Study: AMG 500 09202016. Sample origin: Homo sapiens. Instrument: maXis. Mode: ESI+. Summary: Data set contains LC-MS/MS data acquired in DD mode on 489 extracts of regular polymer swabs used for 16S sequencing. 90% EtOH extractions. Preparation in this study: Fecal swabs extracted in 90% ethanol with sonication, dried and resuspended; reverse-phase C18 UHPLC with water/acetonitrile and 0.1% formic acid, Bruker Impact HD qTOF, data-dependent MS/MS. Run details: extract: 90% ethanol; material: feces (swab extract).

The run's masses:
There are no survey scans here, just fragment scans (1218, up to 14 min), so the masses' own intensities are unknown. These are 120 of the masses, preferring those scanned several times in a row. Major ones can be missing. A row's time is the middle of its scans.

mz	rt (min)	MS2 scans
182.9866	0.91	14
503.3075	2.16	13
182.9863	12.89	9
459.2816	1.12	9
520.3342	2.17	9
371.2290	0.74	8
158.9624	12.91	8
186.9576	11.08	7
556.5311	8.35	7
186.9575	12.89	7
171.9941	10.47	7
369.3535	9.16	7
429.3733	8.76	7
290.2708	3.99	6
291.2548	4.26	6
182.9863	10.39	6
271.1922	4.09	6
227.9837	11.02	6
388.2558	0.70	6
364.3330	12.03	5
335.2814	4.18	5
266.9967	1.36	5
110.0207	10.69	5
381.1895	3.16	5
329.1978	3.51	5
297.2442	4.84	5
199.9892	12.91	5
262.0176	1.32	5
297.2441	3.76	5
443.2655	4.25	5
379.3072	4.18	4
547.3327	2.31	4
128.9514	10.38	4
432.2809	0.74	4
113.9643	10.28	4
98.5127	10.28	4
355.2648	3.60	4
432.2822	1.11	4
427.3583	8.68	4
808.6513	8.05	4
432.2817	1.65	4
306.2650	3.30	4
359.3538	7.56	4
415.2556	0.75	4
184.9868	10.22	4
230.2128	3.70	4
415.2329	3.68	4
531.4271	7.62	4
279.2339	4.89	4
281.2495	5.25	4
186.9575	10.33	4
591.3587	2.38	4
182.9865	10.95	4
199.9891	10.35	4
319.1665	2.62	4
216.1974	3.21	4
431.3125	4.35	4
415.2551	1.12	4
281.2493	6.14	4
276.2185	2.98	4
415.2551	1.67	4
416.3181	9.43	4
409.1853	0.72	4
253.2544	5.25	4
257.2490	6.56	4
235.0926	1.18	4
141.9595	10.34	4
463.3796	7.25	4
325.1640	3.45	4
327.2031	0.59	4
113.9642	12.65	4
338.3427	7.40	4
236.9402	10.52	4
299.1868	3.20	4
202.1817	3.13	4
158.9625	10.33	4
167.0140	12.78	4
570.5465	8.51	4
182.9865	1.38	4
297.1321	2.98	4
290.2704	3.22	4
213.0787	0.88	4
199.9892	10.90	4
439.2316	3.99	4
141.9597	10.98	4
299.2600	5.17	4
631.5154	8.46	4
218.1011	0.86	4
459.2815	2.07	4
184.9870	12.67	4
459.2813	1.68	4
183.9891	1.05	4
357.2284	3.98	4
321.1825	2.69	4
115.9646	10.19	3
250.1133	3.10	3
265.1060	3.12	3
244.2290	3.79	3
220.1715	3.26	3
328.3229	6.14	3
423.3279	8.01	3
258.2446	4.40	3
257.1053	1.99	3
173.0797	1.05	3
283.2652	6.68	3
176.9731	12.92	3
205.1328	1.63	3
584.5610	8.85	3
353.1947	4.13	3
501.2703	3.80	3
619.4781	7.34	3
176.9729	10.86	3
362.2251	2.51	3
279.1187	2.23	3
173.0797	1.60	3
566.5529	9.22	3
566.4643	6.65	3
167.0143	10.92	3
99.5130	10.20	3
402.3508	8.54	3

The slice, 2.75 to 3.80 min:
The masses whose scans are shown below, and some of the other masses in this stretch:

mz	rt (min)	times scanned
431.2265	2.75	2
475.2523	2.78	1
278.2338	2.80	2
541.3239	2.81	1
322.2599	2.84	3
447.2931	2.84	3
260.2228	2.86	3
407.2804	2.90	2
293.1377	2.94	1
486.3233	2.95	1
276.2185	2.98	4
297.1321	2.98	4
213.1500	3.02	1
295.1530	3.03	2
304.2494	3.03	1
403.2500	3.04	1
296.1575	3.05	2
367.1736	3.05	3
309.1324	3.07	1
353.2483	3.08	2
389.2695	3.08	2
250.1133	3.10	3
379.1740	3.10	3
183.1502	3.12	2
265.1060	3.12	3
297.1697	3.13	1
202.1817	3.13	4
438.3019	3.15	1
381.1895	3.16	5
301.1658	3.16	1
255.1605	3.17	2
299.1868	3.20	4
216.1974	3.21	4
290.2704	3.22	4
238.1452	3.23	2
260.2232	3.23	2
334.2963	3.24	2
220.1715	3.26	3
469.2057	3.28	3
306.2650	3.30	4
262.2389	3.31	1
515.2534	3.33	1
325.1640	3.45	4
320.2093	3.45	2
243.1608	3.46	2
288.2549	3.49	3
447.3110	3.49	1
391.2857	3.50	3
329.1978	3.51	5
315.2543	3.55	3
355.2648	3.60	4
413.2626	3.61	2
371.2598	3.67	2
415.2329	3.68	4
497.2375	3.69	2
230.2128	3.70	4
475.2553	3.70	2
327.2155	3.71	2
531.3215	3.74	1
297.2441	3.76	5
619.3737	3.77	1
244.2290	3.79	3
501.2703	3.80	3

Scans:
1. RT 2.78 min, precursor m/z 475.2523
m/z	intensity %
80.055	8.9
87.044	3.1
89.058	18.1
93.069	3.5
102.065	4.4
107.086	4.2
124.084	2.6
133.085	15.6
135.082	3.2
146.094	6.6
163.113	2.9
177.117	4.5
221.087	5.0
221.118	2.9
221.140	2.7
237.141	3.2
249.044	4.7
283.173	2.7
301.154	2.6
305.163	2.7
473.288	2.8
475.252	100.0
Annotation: Ion formula probably C21H40NaO10+. This ion alone may not settle the call.

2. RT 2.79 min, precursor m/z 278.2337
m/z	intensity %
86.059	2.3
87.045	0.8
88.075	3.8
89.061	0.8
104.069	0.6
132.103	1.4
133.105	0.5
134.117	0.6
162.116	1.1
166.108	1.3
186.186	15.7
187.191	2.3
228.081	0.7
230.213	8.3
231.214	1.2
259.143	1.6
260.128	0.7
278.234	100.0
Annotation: Likely formula C14H31NO4 ([M+H]+, ion C14H32NO4+). Class: Organonitrogen compounds.
Assigned peaks:
  86.059: C4H8NO+
  87.045: C4H7O2+
  88.075: C4H10NO+
  132.103: C6H14NO2+
  166.108: C6H16NO4+
  186.186: C11H24NO+ (loss of C3H8O3)
  230.213: C13H28NO2+ (loss of CH4O2)
  278.234: precursor
Possible structures for C14H31NO4 [M+H]+ (probability):
  0.18 CCCCCCCC[N+]([O-])(CCO)CCOCCO (in silico)
  0.04 3-[2,3-dihydroxypropyl(octyl)amino]propane-1,2-diol, CCCCCCCCN(CC(O)CO)CC(O)CO
  0.78 not listed

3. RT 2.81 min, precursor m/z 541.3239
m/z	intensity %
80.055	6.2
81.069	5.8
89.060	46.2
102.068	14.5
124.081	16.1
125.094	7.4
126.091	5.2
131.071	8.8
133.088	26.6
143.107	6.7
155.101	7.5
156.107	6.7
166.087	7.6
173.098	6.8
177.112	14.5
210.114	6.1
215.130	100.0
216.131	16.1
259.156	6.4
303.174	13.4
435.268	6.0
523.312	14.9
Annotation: Likely formula C25H48O12 ([M+H]+, ion C25H49O12+). This scan alone may not settle the call.
Assigned peaks:
  81.069: C6H9+
  89.060: C4H9O2+
  131.071: C6H11O3+
  133.088: C6H13O3+
  143.107: C8H15O2+
  173.098: C12H13O+
  177.112: C8H17O4+
  215.130: C11H19O4+
  259.156: C13H23O5+
  523.312: C25H47O11+ (loss of H2O)
Possible structures for C25H48O12 [M+H]+ (probability):
  0.15 O=C(O)CCCCCCCC(=O)OCCOCCOCCOCCOCCOCCOCCOCCO (in silico)
  0.85 not listed

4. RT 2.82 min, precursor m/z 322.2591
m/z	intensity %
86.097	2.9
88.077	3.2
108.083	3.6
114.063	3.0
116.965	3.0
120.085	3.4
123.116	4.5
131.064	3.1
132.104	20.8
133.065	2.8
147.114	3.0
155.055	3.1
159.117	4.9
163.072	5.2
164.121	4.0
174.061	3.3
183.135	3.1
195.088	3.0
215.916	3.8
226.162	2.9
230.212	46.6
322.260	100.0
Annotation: By mass alone: 108.083 C7H10N+, 88.077 C4H10NO+, 86.097 C5H12N+. Formula candidates: C16H36NO5+, score 0.31.

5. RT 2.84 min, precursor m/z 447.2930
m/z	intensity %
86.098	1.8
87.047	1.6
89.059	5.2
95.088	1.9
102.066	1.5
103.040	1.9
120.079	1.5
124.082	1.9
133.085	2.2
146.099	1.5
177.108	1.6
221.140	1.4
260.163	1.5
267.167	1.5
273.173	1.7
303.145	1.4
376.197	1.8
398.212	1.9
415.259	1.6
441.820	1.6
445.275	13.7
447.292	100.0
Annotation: By mass alone: 103.040 C4H7O3+, 89.059 C4H9O2+, 86.098 C5H12N+. Often a marker: 89.059 (polyethylene glycol unit); isomers are possible.

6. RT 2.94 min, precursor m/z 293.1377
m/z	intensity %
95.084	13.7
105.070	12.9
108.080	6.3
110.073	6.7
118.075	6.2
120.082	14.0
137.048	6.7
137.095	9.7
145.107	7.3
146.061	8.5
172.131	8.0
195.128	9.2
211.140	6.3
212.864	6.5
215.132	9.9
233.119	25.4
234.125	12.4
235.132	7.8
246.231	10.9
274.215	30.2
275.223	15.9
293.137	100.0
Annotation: Neutral losses: C2H4O2 to 233.119. By mass alone: 120.082 C8H10N+. Often a marker: 120.082 (phenylalanine immonium); isomers are possible.

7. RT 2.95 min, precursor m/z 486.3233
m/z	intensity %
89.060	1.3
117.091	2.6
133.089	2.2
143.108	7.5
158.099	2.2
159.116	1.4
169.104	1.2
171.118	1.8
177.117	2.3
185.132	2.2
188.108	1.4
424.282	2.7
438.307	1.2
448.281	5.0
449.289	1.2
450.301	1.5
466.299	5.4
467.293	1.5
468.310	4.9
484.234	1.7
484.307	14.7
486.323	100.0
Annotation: Neutral losses: 2 H2O to 450.301. By mass alone: 89.060 C4H9O2+. Formula candidates: C22H49NO8P+, score 0.18.

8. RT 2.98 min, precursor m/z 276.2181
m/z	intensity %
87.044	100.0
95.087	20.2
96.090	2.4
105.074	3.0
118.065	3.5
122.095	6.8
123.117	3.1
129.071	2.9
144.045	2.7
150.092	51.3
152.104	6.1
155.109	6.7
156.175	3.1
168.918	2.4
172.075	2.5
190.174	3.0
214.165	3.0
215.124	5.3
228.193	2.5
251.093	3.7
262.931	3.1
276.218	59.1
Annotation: Ion formula probably C14H30NO4+. This scan alone may not settle the call.
Assigned peaks:
  87.044: C4H7O2+
  95.087: C7H11+
  150.092: C9H12NO+
  276.218: precursor

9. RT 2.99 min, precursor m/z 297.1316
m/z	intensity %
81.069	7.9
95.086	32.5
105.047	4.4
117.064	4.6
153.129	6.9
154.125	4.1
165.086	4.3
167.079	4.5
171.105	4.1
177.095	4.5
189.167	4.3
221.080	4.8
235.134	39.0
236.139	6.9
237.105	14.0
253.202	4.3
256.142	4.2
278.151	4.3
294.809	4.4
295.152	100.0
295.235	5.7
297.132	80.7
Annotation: Ion formula C13H22NaO6+; adduct and structure open. This scan alone may not settle the call.

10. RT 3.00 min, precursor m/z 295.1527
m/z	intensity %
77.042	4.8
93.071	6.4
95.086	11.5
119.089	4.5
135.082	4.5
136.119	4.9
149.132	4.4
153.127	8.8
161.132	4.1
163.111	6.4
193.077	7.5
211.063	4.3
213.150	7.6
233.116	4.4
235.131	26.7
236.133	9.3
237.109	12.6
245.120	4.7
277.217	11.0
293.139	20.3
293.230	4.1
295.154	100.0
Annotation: Neutral losses: C2H4O2 to 235.131, C5H8O4 to 163.111. By mass alone: 93.071 C7H9+.

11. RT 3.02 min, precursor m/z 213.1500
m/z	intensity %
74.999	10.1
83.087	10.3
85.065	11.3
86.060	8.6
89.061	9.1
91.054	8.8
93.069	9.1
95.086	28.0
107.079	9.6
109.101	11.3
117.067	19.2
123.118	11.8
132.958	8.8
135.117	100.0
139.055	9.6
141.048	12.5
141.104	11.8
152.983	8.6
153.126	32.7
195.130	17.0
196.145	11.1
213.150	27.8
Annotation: Ion formula probably C12H21O3+.
Assigned peaks:
  83.087: C6H11+
  85.065: C5H9O+
  91.054: C7H7+
  93.069: C7H9+
  95.086: C7H11+
  109.101: C8H13+
  123.118: C9H15+ (loss of C3H6O3)
  135.117: C10H15+ (loss of C2H6O3)
  213.150: precursor

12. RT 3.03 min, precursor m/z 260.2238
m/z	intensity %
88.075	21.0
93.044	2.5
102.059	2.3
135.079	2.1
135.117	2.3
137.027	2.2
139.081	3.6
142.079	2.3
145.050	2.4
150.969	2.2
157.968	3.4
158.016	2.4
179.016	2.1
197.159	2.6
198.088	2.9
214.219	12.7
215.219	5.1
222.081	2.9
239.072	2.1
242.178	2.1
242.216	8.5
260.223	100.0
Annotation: Likely formula C14H29NO3 ([M+H]+, ion C14H30NO3+).

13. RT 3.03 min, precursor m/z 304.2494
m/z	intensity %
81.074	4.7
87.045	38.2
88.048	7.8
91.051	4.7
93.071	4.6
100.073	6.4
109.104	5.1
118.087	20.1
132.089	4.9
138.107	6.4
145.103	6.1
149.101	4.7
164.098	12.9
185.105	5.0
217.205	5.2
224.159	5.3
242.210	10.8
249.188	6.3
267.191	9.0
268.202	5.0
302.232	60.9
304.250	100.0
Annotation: By mass alone: 118.087 C5H12NO2+, 93.071 C7H9+, 87.045 C4H7O2+. Formula candidates: C16H34NO4+, score 0.21.

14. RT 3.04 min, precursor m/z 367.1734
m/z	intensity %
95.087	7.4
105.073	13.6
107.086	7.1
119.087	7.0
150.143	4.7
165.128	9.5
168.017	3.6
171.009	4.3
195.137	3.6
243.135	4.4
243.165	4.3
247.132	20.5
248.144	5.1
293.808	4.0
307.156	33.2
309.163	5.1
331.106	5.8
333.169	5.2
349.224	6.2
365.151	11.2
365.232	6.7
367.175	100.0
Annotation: Ion formula C17H28NaO7+; adduct and structure open. This scan alone may not settle the call.
Assigned peaks:
  95.087: C7H11+
  107.086: C8H11+
  119.087: C9H11+
  165.128: C11H17O+
  195.137: C10H20NaO2+
  243.135: C14H20NaO2+
  367.175: precursor

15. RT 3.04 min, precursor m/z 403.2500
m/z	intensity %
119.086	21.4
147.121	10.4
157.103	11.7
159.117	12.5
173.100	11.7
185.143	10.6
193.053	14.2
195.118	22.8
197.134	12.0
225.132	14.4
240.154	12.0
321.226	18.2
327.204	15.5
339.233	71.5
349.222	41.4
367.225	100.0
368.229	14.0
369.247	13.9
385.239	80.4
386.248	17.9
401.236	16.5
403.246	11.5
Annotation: Ion formula C24H35O5+; adduct and structure open.

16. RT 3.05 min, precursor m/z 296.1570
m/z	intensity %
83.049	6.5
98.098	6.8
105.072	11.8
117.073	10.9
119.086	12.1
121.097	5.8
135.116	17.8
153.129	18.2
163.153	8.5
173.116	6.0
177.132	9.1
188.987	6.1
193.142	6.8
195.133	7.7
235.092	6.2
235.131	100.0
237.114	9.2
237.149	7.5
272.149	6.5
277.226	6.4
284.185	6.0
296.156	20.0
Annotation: By mass alone: 153.129 C10H17O+, 121.097 C4H13N2O2+, 98.098 C6H12N+.

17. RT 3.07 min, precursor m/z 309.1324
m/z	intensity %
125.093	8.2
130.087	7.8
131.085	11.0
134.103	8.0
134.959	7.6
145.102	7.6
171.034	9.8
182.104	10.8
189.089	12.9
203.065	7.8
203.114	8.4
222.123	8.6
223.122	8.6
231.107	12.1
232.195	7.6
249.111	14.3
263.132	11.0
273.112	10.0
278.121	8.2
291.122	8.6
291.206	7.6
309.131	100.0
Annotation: Ion formula probably C14H22NaO6+. This scan alone may not settle the call.

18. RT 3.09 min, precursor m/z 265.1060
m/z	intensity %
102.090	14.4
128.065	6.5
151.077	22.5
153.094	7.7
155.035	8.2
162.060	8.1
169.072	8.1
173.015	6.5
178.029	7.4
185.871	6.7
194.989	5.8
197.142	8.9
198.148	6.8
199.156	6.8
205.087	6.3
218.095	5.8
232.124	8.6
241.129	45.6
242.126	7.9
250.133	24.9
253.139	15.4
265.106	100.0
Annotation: Unknown.

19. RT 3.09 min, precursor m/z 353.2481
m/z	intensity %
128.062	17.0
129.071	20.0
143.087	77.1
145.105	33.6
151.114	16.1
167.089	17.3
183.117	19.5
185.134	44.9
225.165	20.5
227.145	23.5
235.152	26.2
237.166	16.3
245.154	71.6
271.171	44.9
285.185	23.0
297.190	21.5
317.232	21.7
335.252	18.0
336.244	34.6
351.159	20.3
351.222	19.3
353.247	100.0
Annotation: Ion formula C24H33O2+; adduct and structure open. Class: Steroids and steroid derivatives. This scan alone may not settle the call.
Assigned peaks:
  129.071: C10H9+
  143.087: C11H11+
  183.117: C14H15+
  185.134: C14H17+
  225.165: C17H21+
  227.145: C16H19O+
  237.166: C18H21+
  245.154: C16H21O2+
  271.171: C18H23O2+ (loss of C6H10)
  285.185: C19H25O2+ (loss of C5H8)
  353.247: precursor

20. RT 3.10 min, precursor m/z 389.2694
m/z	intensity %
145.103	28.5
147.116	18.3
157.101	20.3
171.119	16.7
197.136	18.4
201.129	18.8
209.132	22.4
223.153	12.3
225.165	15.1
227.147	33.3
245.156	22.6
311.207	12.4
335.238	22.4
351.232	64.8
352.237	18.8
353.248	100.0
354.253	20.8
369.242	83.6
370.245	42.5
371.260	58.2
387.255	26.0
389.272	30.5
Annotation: Ion formula C24H37O4+; adduct and structure open.

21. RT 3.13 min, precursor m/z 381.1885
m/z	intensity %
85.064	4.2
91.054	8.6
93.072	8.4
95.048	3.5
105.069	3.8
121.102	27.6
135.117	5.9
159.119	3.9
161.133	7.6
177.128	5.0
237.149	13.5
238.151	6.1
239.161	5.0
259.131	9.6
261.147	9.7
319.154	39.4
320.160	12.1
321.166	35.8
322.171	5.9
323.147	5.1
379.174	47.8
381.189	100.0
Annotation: Likely formula C18H30O7 ([M+Na]+, ion C18H30NaO7+).
Assigned peaks:
  85.064: C5H9O+
  91.054: C7H7+
  95.048: C4H8NaO+
  121.102: C9H13+
  159.119: C12H15+
  161.133: C12H17+
  177.128: C12H17O+
  239.161: C12H24NaO3+
  259.131: C14H20NaO3+
  261.147: C14H22NaO3+
  323.147: C15H24NaO6+ (loss of C3H6O)
  381.189: precursor
Possible structures for C18H30O7 [M+Na]+ (probability):
  0.15 2-[6-(2,4-diacetyloxybutyl)-3-methyloxan-2-yl]ethyl acetate, CC(=O)OCCC(CC1CCC(C)C(CCOC(C)=O)O1)OC(C)=O
  0.85 not listed

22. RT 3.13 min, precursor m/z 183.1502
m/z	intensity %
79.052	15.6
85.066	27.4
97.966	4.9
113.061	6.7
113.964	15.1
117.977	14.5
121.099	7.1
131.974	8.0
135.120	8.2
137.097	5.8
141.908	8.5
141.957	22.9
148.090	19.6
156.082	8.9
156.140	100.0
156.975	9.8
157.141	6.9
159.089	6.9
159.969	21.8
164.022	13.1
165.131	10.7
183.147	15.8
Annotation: Ion formula C10H19N2O+; adduct and structure open. This scan alone may not settle the call.

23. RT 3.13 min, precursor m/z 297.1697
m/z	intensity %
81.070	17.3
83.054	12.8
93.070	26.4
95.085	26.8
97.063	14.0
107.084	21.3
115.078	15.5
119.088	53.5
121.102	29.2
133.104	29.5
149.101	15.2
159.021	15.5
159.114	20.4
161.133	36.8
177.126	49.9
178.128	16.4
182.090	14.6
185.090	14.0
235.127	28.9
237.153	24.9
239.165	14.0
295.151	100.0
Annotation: By mass alone: 121.102 C9H13+.

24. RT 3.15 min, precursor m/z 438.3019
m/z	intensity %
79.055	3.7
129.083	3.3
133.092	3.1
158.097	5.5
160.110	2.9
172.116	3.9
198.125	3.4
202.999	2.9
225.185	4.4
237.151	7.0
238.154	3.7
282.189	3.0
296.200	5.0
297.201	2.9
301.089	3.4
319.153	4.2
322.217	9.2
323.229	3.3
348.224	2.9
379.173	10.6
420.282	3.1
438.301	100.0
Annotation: By mass alone: 79.055 C6H7+.

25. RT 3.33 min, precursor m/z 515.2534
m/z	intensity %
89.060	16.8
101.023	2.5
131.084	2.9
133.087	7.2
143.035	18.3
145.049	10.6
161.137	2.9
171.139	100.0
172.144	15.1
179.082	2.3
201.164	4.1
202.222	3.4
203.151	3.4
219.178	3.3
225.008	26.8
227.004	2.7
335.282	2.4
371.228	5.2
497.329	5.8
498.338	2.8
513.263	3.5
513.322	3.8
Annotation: Likely formula C22H42O11S ([M+H]+, ion C22H43O11S+). Class: Fatty Acyls. This scan alone may not settle the call.
Assigned peaks:
  89.060: C4H9O2+
  133.087: C6H13O3+
  143.035: C6H7O4+
  145.049: C6H9O4+
  171.139: C10H19O2+
  201.164: C15H21+
  225.008: C6H9O7S+
Possible structures for C22H42O11S [M+H]+ (probability):
  0.09 CCCCCCCCCCOCCOCCOCCOCCOC(=O)CC(C(=O)O)S(=O)(=O)O (in silico)
  0.04 CCCCCCCCCCOCCOCCOCCOCCOC(=O)C(CC(=O)O)S(=O)(=O)O (in silico)
  0.87 not listed

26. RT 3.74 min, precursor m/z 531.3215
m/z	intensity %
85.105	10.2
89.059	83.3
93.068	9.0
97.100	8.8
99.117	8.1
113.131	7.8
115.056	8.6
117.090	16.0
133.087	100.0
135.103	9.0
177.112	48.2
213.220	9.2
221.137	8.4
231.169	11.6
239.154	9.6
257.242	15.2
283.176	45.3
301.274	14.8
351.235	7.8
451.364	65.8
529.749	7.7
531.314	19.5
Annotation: [M+H]+ of C24H50O10S; a weak lead is CCCCCCCCCCCCOCCOCCOCCOCCOCCOCCOS(=O)(=O)O or something close to it.
Assigned peaks:
  89.059: C4H9O2+
  97.100: C7H13+
  99.117: C7H15+
  115.056: C9H7+
  117.090: C6H13O2+
  133.087: C6H13O3+
  135.103: C6H15O3+
  177.112: C8H17O4+
  221.137: C14H21S+
  301.274: C18H37O3+
  351.235: C21H35O2S+
  451.364: C24H51O7+ (loss of SO3)

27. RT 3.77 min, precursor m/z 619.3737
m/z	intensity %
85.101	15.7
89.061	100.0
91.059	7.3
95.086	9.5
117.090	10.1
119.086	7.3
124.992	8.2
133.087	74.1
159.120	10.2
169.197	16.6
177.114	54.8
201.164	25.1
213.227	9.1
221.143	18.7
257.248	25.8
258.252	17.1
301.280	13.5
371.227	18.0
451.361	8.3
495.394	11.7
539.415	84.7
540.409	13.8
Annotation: Likely formula C28H58O12S ([M+H]+, ion C28H59O12S+).
Assigned peaks:
  85.101: C6H13+
  89.061: C4H9O2+
  91.059: C4H11S+
  95.086: C7H11+
  117.090: C6H13O2+
  119.086: C9H11+
  124.992: C2H5O4S+
  133.087: C6H13O3+
  159.120: C9H19S+
  169.197: C12H25+
  177.114: C8H17O4+
  201.164: C15H21+
  257.248: C16H33O2+
  371.227: C16H35O9+
  495.394: C26H55O8+
  539.415: C28H59O9+ (loss of SO3)
Possible structures for C28H58O12S [M+H]+ (probability):
  0.49 CCCCCCCCCCCCOCCOCCOCCOCCOCCOCCOCCOCCOS(=O)(=O)O
  0.51 not listed

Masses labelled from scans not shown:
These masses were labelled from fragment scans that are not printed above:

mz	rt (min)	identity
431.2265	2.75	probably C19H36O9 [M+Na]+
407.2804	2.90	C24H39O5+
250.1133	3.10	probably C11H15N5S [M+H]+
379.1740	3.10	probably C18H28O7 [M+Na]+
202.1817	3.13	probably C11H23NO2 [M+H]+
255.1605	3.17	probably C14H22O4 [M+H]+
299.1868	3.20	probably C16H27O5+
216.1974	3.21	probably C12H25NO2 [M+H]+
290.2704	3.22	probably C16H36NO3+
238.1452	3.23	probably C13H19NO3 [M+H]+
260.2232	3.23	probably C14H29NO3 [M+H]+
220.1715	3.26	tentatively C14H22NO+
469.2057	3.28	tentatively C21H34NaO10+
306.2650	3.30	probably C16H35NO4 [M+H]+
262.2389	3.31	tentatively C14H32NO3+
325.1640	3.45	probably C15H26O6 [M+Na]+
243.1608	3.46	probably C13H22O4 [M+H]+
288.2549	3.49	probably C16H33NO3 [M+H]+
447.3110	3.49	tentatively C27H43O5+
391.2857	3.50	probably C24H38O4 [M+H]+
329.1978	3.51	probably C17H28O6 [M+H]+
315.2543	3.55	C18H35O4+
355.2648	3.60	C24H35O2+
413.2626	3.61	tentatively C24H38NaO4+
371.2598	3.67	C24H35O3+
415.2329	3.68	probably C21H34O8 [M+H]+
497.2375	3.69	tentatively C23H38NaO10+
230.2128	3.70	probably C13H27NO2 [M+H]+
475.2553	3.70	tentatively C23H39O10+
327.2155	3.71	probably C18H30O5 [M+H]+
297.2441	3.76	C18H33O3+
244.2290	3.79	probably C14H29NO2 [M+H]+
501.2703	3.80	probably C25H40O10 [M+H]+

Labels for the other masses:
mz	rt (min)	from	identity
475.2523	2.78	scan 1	tentatively C21H40NaO10+
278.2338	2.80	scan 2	probably C14H31NO4 [M+H]+
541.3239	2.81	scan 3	probably C25H48O12 [M+H]+
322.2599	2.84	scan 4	unknown
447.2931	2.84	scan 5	unknown
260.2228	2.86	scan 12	probably C14H29NO3 [M+H]+
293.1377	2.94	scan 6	unknown
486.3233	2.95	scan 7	unknown
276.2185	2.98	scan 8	tentatively C14H30NO4+
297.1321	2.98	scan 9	probably C13H22NaO6+
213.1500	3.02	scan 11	tentatively C12H21O3+
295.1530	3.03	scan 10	unknown
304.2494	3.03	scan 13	unknown
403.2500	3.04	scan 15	probably C24H35O5+
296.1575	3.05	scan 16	unknown
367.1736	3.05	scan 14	probably C17H28NaO7+
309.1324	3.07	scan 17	tentatively C14H22NaO6+
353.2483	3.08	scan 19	probably C24H33O2+
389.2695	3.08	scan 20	probably C24H37O4+
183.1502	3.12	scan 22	probably C10H19N2O+
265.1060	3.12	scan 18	unknown
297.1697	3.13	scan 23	unknown
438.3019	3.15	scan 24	unknown
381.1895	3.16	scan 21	probably C18H30O7 [M+Na]+
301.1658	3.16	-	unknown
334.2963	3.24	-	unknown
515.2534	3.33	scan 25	probably C22H42O11S [M+H]+
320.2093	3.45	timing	probably [M+NH4]+ of the molecule that gives 325.1640 (C15H26O6)
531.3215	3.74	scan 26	tentatively CCCCCCCCCCCCOCCOCCOCCOCCOCCOCCOS(=O)(=O)O or an isomer, C24H50O10S [M+H]+, usually a lab contaminant
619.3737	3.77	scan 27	probably C28H58O12S [M+H]+

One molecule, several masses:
- At 3.45 min, 2 masses probably come from one molecule, C15H26O6: 325.1640 [M+Na]+ and 320.2093 [M+NH4]+.